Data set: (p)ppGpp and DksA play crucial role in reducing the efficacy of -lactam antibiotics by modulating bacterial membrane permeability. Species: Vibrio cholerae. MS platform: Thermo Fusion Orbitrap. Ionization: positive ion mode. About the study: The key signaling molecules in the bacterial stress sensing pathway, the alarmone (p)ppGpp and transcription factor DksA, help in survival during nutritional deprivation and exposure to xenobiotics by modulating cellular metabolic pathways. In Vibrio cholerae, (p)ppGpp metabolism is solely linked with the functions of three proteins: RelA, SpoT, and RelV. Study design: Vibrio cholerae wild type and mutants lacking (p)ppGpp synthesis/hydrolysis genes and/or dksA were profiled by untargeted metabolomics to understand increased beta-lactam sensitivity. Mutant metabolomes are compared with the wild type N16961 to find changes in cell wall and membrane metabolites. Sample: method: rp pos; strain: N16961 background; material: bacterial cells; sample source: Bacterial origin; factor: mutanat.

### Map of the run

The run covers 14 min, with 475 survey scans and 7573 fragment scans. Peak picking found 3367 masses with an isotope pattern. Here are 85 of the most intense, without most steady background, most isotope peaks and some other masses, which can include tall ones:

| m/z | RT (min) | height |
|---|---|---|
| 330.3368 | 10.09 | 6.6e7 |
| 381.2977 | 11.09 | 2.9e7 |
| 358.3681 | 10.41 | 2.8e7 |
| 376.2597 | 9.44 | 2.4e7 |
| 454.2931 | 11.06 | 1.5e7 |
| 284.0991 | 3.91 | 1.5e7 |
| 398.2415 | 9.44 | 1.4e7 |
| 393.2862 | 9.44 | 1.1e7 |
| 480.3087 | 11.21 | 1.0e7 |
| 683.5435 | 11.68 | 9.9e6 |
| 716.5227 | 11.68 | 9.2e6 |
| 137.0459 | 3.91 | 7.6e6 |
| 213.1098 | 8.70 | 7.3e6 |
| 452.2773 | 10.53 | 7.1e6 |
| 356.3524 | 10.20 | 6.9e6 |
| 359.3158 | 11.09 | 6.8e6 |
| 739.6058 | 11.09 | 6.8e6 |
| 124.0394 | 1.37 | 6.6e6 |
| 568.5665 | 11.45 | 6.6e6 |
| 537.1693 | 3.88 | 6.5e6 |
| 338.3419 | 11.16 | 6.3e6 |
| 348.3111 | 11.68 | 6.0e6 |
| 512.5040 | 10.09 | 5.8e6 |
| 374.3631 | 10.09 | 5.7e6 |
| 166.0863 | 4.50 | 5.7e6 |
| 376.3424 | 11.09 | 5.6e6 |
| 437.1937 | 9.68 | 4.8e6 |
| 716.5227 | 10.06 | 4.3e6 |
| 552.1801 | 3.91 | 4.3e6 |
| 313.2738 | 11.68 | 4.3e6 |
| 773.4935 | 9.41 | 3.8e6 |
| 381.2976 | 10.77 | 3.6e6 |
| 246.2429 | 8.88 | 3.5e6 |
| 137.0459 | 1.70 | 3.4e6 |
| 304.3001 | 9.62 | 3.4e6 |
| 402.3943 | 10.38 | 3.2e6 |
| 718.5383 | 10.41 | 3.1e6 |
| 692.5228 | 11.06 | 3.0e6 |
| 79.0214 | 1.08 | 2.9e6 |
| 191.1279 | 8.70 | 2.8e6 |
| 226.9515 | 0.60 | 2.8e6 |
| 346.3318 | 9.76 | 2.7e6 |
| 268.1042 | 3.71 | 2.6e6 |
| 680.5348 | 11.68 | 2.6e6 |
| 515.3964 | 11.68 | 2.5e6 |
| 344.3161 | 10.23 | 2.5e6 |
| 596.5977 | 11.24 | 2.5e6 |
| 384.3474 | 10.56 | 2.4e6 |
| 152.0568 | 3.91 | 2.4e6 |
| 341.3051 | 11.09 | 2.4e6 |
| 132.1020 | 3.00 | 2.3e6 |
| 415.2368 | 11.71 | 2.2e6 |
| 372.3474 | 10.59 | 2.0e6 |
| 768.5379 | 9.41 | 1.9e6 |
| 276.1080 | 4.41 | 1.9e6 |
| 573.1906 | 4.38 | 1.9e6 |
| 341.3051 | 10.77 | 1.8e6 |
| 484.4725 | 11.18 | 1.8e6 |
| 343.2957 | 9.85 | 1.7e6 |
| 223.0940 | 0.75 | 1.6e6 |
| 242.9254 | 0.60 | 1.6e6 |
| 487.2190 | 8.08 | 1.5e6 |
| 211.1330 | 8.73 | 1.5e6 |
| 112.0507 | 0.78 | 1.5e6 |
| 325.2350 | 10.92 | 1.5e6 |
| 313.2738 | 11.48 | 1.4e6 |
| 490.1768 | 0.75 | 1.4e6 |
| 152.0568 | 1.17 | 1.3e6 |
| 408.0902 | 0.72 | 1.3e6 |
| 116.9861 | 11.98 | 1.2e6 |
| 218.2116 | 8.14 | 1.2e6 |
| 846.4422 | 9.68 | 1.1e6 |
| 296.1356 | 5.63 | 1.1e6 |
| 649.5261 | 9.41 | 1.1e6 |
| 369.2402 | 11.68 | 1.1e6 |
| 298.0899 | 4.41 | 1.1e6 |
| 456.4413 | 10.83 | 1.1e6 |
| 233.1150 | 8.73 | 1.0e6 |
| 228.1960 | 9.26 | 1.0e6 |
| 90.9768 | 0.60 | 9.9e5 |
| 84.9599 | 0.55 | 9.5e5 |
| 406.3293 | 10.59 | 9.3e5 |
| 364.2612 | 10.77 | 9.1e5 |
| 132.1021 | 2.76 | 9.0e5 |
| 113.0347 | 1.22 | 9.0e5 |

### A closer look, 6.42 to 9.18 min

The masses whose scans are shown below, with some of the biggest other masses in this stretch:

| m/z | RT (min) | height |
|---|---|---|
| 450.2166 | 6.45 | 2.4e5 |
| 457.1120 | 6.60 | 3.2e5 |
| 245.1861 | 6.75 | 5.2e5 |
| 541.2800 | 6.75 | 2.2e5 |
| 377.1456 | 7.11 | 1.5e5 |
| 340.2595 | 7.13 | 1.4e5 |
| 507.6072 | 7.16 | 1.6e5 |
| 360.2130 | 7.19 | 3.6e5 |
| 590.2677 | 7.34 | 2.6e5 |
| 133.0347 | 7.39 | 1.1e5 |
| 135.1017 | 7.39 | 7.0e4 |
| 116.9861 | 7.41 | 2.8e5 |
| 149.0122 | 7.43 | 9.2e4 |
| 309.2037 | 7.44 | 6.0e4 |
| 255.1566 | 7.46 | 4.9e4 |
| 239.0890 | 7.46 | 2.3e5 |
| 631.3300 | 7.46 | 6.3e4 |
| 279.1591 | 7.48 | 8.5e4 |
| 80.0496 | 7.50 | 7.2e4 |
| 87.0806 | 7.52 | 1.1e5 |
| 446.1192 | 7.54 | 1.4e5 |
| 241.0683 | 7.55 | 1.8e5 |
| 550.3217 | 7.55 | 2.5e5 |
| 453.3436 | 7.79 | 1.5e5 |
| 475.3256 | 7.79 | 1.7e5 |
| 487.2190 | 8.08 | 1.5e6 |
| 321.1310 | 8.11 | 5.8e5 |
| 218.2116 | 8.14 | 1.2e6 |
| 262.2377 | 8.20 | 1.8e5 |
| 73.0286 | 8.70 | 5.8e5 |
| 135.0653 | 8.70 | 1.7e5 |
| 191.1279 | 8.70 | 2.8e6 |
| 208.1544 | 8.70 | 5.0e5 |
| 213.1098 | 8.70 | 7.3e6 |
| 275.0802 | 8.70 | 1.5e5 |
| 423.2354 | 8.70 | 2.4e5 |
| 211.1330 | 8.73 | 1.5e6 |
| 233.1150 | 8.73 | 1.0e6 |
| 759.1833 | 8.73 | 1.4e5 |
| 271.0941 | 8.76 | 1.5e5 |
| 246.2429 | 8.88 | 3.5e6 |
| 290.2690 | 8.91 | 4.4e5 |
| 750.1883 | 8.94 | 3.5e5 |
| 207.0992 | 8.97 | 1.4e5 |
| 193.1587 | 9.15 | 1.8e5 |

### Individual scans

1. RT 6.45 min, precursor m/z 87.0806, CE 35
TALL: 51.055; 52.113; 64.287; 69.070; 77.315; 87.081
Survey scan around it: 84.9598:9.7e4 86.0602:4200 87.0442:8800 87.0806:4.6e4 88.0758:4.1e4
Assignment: Ion formula C5H11O+; adduct and structure open. Much of the strong signal is not assigned to this ion.

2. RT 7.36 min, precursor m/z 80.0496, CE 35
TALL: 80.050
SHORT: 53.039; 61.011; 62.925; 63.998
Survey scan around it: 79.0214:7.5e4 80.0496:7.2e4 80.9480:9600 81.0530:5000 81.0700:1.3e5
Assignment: Best ion formula, uncertain: C5H6N+.

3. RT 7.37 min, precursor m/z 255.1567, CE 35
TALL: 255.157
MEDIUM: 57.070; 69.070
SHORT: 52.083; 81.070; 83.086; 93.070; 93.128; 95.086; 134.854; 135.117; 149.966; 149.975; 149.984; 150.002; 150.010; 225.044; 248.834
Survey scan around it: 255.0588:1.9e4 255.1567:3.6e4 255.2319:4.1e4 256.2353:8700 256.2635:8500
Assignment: Ion formula C12H24NaO4+; adduct and structure open. Another ion of the same compound would help confirm this. The spectrum may be mixed.

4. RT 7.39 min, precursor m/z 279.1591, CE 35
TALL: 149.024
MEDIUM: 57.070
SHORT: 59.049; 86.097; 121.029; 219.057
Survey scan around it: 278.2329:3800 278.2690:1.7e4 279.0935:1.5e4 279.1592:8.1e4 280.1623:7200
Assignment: [M+H]+ of C16H22O4; probably Dibutyl phthalate, CCCCOC(=O)c1ccccc1C(=O)OCCCC or a near isomer. Confidence 0.82.
Peak assignments:
m/z 149.024 C8H5O3+
m/z 59.049 C3H7O+
m/z 57.070 C4H9+

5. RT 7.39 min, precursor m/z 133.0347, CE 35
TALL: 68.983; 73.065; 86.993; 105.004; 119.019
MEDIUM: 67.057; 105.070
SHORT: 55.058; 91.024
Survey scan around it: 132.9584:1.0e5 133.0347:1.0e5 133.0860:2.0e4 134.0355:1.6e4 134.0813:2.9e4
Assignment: Probably not a sample metabolite as such: magnesium adduct ion, MgC3H9O4+. Confidence 0.97. The spectrum may be mixed.

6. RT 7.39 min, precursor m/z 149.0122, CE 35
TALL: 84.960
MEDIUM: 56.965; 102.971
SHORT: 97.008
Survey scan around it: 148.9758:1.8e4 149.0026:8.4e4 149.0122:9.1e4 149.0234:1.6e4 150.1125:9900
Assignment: Probably not a sample metabolite as such: calcium adduct ion, CaC3H9O4+. Confidence 0.96. The spectrum may be mixed.

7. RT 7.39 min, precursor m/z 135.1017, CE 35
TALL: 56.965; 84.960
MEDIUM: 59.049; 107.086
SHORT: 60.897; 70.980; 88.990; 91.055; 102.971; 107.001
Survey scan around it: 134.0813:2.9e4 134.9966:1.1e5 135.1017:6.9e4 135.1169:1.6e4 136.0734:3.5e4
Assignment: Best ion formula, uncertain: C6H15O3+. Much of the strong signal is not assigned to this ion. The spectrum may be mixed.

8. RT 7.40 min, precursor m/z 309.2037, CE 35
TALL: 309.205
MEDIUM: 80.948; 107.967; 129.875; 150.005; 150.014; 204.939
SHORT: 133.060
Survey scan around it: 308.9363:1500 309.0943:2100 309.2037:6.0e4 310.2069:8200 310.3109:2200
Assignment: Ion formula C16H30NaO4+; adduct and structure open. Another ion of the same compound would help confirm this.

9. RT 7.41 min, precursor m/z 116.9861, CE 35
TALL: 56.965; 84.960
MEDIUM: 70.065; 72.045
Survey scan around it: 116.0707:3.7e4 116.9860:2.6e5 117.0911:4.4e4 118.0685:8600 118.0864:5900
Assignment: Likely inorganic or metal-containing ion. Confidence 0.80.

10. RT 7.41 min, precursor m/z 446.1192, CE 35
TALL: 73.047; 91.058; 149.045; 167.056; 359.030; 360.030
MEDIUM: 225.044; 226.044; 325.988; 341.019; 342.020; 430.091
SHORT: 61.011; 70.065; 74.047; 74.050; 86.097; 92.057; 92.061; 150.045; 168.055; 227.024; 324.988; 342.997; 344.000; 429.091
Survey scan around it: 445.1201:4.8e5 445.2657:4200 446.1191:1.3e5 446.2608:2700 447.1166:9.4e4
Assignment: Likely siloxane background ion. Confidence 0.95.

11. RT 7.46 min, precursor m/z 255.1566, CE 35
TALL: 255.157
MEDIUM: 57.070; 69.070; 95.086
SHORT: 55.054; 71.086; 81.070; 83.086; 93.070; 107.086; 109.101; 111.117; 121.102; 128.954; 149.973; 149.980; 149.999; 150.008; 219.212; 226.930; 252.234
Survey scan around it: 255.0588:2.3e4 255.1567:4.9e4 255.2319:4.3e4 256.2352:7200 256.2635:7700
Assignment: Ion formula C12H24NaO4+; adduct and structure open. Another ion of the same compound would help confirm this. Confidence 0.96.
Peak assignments:
m/z 255.157 C12H24NaO4+ (precursor)
m/z 121.102 C9H13+
m/z 111.117 C8H15+
m/z 109.101 C8H13+
m/z 107.086 C8H11+
m/z 95.086 C7H11+
m/z 93.070 C7H9+
m/z 83.086 C6H11+
m/z 81.070 C6H9+
m/z 71.086 C5H11+
m/z 69.070 C5H9+
m/z 57.070 C4H9+
m/z 55.054 C4H7+

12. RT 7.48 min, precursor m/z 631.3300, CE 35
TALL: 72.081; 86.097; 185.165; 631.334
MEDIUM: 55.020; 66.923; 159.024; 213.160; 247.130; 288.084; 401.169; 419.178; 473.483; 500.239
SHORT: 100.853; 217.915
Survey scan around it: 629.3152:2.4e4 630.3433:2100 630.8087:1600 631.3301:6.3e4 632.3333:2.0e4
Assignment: C27H47N6O11+; most likely C27H46N6O11 as [M+H]+. No structure assigned. Confidence 0.98. Likely class: Carboxylic acids and derivatives.
Peak assignments:
m/z 631.334 C27H47N6O11+ (precursor)
m/z 419.178 C16H27N4O9+
m/z 401.169 C16H25N4O8+
m/z 288.084 C10H14N3O7+
m/z 247.130 C10H19N2O5+
m/z 213.160 C11H21N2O2+
m/z 185.165 C10H21N2O+
m/z 86.097 C5H12N+
m/z 72.081 C4H10N+

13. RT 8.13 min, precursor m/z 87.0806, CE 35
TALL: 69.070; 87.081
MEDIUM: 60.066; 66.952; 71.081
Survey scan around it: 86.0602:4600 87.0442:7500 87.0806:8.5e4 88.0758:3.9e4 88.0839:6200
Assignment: C5H11O+; most likely C5H10O as [M+H]+. No structure assigned. Confidence 0.73.
Peak assignments:
m/z 87.081 C5H11O+ (precursor)
m/z 69.070 C5H9+
Possible structures for C5H10O [M+H]+ (probability):
Cyclopentanol, OC1CCCC1, p=0.33
2-methyl-3-buten-2-ol, C=CC(C)(C)O, p=0.10
3-Methyl-3-buten-2-ol, (R)-, C=C(C)C(C)O, p=0.04
other, p=0.53

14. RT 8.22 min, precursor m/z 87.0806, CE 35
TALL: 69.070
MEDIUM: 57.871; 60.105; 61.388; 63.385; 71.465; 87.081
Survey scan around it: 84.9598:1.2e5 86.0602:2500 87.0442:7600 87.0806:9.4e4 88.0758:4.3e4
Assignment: Ion formula C5H11O+; adduct and structure open. This scan alone may not settle the call.

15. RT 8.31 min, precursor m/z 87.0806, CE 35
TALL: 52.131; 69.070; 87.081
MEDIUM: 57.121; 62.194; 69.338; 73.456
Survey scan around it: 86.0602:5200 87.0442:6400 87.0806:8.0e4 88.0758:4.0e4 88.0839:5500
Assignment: Ion formula C5H11O+; adduct and structure open. This scan alone may not settle the call.

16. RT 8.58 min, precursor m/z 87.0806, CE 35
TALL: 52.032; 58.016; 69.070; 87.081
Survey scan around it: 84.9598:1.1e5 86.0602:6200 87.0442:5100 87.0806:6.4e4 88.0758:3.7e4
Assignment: Ion formula C5H11O+; adduct and structure open. Confidence 1.00.
Peak assignments:
m/z 87.081 C5H11O+ (precursor)
m/z 69.070 C5H9+
Possible structures for C5H10O [M+H]+ (probability):
Cyclopentanol, OC1CCCC1, p=0.33
2-methyl-3-buten-2-ol, C=CC(C)(C)O, p=0.07
2-Methyltetrahydrofuran, CC1CCCO1, p=0.04
other, p=0.56

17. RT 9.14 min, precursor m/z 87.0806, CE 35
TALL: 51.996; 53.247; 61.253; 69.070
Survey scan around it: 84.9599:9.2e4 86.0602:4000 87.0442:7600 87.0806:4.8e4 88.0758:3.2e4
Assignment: Ion formula C5H11O+; adduct and structure open. This scan alone may not settle the call. Much of the strong signal is not assigned to this ion.

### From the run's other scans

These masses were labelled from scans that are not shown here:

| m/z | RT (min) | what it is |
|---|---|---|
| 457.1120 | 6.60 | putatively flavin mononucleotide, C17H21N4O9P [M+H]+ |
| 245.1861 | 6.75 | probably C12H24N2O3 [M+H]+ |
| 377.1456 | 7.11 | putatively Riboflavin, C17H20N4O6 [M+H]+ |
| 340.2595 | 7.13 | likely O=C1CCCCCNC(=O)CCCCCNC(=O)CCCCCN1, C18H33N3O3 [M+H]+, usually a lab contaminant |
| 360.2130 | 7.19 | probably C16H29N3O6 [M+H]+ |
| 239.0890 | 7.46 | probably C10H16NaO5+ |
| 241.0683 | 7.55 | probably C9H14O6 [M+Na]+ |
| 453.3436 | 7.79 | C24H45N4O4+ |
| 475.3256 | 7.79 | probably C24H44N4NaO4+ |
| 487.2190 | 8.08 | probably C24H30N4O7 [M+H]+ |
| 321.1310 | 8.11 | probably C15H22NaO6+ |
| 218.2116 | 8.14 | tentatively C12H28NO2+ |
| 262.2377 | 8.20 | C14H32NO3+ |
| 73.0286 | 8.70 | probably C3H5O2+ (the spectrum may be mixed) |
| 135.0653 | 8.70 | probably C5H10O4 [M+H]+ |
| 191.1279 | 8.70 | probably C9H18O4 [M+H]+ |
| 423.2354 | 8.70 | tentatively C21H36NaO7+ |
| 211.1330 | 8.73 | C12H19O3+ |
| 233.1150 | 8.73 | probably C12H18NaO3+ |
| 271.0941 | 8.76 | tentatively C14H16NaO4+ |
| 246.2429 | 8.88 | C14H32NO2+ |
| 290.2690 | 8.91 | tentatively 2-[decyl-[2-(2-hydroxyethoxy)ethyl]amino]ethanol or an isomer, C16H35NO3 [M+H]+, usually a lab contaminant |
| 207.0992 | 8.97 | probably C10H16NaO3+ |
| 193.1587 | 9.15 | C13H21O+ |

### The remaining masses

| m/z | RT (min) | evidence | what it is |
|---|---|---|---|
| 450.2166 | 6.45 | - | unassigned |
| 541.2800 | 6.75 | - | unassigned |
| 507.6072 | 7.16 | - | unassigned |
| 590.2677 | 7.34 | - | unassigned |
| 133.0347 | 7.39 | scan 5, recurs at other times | probably a magnesium adduct ion (perhaps background, or a peak's tail) |
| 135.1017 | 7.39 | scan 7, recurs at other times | tentatively C6H15O3+ (the spectrum may be mixed) (perhaps background, or a peak's tail) |
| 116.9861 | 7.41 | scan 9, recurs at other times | probably an inorganic or metal-containing ion (perhaps background, or a peak's tail) |
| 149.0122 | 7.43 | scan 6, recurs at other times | probably a calcium adduct ion (perhaps background, or a peak's tail) |
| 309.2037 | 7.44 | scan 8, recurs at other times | probably C16H30NaO4+ (perhaps background, or a peak's tail) |
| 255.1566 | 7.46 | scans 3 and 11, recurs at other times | probably C12H24NaO4+ (the spectrum may be mixed) (perhaps background, or a peak's tail) |
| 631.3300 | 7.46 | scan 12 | probably C27H46N6O11 [M+H]+ |
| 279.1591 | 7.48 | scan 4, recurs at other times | likely Dibutyl phthalate or an isomer, C16H22O4 [M+H]+, usually a lab contaminant (perhaps background, or a peak's tail) |
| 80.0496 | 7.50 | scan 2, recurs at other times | tentatively C5H6N+ (perhaps background, or a peak's tail) |
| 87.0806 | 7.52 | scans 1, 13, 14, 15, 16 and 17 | probably C5H10O [M+H]+ |
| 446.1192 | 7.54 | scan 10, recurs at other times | probably a siloxane background ion (perhaps background, or a peak's tail) |
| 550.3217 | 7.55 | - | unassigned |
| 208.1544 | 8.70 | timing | probably [M+NH4]+ of the molecule that gives 191.1279 (C9H18O4) |
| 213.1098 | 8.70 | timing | probably [M+Na]+ of the molecule that gives 191.1279 (C9H18O4) |
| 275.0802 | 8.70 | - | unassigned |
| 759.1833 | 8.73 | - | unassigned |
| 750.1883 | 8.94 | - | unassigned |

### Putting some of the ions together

- At 8.70 min, 3 masses probably come from one molecule, C9H18O4: 191.1279 [M+H]+, 213.1098 [M+Na]+ and 208.1544 [M+NH4]+.